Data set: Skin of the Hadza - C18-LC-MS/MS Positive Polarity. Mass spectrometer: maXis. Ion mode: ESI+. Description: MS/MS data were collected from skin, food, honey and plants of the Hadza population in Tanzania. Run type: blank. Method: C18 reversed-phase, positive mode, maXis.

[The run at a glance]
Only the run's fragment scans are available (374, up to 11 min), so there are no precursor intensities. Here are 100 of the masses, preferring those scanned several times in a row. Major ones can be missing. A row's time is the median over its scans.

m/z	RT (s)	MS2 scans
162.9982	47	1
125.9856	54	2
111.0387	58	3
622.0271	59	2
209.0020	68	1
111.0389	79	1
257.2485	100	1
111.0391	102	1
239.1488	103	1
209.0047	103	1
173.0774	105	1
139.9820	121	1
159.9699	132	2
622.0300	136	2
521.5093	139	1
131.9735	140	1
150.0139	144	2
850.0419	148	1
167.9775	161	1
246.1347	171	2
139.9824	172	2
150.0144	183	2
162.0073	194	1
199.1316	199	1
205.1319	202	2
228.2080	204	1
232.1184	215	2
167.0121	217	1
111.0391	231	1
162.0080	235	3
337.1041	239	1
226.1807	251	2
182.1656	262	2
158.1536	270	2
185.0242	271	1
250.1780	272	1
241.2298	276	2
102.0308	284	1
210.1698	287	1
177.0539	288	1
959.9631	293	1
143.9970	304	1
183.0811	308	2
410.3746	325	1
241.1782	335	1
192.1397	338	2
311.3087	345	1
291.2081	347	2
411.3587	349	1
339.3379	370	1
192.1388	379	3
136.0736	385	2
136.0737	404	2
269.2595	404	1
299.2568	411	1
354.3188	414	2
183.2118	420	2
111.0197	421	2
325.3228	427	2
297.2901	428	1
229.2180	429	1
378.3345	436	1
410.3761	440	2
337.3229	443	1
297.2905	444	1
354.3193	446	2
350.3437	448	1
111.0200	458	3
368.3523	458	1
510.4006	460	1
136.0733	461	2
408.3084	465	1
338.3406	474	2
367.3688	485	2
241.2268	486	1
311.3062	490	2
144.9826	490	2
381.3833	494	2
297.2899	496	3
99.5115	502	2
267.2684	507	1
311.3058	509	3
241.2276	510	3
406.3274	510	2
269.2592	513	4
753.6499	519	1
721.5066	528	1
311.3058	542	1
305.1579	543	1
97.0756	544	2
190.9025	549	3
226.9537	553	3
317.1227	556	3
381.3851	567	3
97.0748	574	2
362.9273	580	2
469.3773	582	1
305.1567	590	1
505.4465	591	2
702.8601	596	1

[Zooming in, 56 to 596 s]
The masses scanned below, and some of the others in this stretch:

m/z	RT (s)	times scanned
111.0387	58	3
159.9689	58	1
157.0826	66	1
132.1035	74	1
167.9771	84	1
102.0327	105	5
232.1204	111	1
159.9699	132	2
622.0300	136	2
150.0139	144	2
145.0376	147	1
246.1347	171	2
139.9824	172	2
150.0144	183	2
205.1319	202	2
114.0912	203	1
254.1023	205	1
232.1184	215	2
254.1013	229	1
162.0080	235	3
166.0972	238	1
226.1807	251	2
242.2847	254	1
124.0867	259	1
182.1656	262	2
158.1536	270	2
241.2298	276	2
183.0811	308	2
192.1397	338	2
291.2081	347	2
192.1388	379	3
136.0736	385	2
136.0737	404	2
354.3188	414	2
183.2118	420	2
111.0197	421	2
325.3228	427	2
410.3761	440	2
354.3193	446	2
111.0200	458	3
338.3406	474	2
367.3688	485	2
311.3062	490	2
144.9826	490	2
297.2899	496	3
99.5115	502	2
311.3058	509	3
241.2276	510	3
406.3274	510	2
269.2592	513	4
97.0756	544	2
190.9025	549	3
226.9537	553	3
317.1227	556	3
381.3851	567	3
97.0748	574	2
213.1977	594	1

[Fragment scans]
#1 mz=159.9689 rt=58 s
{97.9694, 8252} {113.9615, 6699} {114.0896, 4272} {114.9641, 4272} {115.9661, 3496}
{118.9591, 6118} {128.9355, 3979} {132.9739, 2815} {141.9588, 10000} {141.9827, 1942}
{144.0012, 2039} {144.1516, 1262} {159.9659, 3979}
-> Reads as inorganic or metal-containing ion. This scan alone may not settle the call.

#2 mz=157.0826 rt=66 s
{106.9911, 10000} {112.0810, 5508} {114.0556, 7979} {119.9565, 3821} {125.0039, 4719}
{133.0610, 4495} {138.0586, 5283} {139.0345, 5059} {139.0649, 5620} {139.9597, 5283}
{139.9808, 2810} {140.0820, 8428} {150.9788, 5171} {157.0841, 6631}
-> Tentative composition C6H14NaO3+. The call may need more than this one scan. Some main peaks are unassigned, so the spectrum may be mixed.

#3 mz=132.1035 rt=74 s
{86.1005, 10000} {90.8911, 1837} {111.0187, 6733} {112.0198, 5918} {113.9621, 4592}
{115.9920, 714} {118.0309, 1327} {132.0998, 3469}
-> Tentative composition C6H14NO2+. This scan alone may not settle the call. Some main peaks are unassigned, so the spectrum may be mixed.

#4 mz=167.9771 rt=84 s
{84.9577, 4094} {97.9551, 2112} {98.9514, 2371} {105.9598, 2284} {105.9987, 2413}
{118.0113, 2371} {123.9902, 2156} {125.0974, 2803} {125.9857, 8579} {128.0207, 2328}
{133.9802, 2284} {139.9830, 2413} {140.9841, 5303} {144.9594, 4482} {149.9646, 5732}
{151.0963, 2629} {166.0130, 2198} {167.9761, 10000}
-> Neutral losses: CO to 139.9830.

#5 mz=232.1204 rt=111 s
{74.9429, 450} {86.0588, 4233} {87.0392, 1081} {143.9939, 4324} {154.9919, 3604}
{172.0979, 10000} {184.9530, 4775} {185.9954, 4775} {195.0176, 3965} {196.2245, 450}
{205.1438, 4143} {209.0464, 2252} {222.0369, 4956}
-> Tentative composition C10H18NO5+. This scan alone may not settle the call. Some main peaks are unassigned, so the spectrum may be mixed.

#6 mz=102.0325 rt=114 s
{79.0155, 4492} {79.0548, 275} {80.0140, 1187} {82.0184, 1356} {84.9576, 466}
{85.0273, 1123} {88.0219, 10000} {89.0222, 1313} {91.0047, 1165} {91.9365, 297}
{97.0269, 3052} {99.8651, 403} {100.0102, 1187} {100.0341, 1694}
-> Unknown.

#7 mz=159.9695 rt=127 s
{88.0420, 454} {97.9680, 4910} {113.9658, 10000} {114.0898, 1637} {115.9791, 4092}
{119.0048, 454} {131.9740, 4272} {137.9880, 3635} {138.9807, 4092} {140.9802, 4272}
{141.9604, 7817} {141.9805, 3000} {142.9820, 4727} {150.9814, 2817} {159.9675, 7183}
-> Reads as inorganic or metal-containing ion. This scan alone may not settle the call.

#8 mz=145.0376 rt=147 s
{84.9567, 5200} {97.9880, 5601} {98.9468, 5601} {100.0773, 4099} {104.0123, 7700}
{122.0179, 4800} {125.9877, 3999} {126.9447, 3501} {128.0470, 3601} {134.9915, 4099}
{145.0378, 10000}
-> Tentatively Nicotinamide, NC(=O)c1cccnc1 (C6H6N2O, [M+Na]+). Some main peaks are unassigned, so the spectrum may be mixed.

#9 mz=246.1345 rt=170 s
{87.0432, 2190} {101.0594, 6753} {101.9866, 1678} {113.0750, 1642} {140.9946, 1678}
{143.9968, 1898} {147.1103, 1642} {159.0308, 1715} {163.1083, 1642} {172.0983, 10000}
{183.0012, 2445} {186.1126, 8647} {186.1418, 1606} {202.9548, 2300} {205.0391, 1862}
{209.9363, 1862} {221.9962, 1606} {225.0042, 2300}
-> Ion C11H20NO5+, likely [M+H]+ of C11H19NO5; structure open. Some main peaks are unassigned, so the spectrum may be mixed.

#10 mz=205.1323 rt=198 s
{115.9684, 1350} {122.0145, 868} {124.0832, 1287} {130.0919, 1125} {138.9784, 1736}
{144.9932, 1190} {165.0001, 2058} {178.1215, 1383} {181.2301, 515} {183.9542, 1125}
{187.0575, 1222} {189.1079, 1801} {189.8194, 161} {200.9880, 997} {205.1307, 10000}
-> Composition C10H18N2NaO+; not identified further. This ion alone may not settle the call.

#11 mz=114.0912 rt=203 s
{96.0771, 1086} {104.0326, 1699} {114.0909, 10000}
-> Tentative composition C6H12NO+. This scan alone may not settle the call.

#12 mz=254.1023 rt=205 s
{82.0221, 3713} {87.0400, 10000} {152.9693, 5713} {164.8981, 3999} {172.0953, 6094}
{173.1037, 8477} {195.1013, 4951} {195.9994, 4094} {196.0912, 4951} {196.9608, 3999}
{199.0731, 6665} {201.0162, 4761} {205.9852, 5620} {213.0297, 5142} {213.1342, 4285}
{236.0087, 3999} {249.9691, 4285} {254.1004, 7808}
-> Tentative composition C10H17NNaO5+. This ion alone may not settle the call. Some main peaks are unassigned, so the spectrum may be mixed.

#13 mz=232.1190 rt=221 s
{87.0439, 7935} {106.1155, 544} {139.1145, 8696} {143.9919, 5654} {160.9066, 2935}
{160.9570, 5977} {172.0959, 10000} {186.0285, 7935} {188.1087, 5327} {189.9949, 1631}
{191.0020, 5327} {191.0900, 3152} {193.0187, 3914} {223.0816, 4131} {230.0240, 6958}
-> Tentative composition C10H18NO5+. Some main peaks are unassigned, so the spectrum may be mixed.

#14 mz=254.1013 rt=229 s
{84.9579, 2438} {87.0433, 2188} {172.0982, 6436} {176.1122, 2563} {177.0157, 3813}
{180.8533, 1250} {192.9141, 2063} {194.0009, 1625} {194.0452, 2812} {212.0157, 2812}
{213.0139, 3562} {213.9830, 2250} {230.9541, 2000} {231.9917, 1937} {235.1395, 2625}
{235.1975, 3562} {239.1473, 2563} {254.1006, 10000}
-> Tentative composition C10H17NNaO5+. This ion alone may not settle the call. Some main peaks are unassigned, so the spectrum may be mixed.

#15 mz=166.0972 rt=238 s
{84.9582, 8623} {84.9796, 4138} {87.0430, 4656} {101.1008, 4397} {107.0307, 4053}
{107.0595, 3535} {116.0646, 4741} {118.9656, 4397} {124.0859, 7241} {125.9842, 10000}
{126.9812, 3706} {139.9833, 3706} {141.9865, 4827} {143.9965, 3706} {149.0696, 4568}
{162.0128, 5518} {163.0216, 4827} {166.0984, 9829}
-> Neutral losses: NH3 to 149.0696, C2H2O to 124.0859. Fragments with one fitting formula: 87.0430 C4H7O2+.

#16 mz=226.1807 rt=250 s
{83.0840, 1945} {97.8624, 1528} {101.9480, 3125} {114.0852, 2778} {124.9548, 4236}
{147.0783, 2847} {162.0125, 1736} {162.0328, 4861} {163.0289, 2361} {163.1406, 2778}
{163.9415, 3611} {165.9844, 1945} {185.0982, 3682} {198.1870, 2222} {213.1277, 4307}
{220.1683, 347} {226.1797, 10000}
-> Composition C13H24NO2+; not identified further. This scan alone may not settle the call. Some main peaks are unassigned, so the spectrum may be mixed.

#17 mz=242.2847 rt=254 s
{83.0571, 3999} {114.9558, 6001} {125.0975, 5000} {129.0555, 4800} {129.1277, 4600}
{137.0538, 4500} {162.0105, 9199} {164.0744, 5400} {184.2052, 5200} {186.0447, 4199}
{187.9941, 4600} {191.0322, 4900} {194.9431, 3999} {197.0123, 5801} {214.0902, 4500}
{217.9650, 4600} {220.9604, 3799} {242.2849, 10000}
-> Tentative composition C16H36N+. Some main peaks are unassigned, so the spectrum may be mixed.

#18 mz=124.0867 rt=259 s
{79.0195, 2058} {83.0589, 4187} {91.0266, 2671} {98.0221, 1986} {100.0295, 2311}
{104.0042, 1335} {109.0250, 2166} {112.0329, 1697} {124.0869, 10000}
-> Tentative composition C6H10N3+. This scan alone may not settle the call.

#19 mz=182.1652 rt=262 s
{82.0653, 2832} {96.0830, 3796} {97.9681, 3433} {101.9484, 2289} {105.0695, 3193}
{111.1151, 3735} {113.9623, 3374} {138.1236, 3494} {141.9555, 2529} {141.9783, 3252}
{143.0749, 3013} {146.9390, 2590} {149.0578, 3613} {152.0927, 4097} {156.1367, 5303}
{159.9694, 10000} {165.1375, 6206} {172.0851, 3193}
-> Tentative composition C10H20N3+. This scan alone may not settle the call. Some main peaks are unassigned, so the spectrum may be mixed.

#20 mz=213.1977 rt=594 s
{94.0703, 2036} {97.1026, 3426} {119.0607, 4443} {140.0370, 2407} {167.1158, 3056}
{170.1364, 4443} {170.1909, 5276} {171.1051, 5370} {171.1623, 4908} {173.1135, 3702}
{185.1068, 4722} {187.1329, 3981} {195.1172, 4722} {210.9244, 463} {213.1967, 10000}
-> Neutral losses: HNCO to 170.1909. Fragments with one fitting formula: 170.1909 C11H24N+, 97.1026 C7H13+.

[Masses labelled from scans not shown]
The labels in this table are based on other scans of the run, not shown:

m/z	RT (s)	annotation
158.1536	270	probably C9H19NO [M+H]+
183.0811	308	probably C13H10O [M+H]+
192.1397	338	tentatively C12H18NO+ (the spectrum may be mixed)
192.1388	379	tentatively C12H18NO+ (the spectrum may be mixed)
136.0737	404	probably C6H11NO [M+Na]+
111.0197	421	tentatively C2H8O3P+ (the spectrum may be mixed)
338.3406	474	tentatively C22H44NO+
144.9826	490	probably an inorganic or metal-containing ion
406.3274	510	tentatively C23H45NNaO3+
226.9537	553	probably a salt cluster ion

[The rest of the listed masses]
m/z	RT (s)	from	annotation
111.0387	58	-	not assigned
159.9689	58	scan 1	probably an inorganic or metal-containing ion
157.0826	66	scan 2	tentatively C6H14NaO3+ (the spectrum may be mixed)
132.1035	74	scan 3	tentatively C6H14NO2+ (the spectrum may be mixed)
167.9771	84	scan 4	not assigned
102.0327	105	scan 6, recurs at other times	not assigned (perhaps background, or a peak's tail)
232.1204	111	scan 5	tentatively C10H18NO5+ (the spectrum may be mixed)
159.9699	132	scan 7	probably an inorganic or metal-containing ion
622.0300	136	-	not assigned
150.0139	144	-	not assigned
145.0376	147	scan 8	tentatively Nicotinamide, C6H6N2O [M+Na]+ (the spectrum may be mixed)
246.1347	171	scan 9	probably C11H19NO5 [M+H]+ (the spectrum may be mixed)
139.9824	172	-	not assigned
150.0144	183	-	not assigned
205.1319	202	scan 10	probably C10H18N2NaO+
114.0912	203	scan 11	tentatively C6H12NO+
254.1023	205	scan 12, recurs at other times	tentatively C10H17NNaO5+ (the spectrum may be mixed) (perhaps background, or a peak's tail)
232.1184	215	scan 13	tentatively C10H18NO5+ (the spectrum may be mixed)
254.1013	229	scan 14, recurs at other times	tentatively C10H17NNaO5+ (the spectrum may be mixed) (perhaps background, or a peak's tail)
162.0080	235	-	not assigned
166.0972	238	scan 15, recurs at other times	not assigned (perhaps background, or a peak's tail)
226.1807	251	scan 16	probably C13H24NO2+ (the spectrum may be mixed)
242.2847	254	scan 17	tentatively C16H36N+ (the spectrum may be mixed)
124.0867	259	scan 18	tentatively C6H10N3+
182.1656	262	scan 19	tentatively C10H20N3+ (the spectrum may be mixed)
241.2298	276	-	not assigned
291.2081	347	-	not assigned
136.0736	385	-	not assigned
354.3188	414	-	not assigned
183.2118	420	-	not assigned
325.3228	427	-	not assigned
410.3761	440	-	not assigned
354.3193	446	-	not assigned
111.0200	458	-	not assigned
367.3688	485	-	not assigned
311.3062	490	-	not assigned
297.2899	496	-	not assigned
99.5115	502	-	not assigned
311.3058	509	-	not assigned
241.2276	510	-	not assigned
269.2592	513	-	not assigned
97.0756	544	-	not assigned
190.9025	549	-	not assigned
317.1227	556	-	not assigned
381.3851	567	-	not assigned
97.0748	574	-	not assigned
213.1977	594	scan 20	not assigned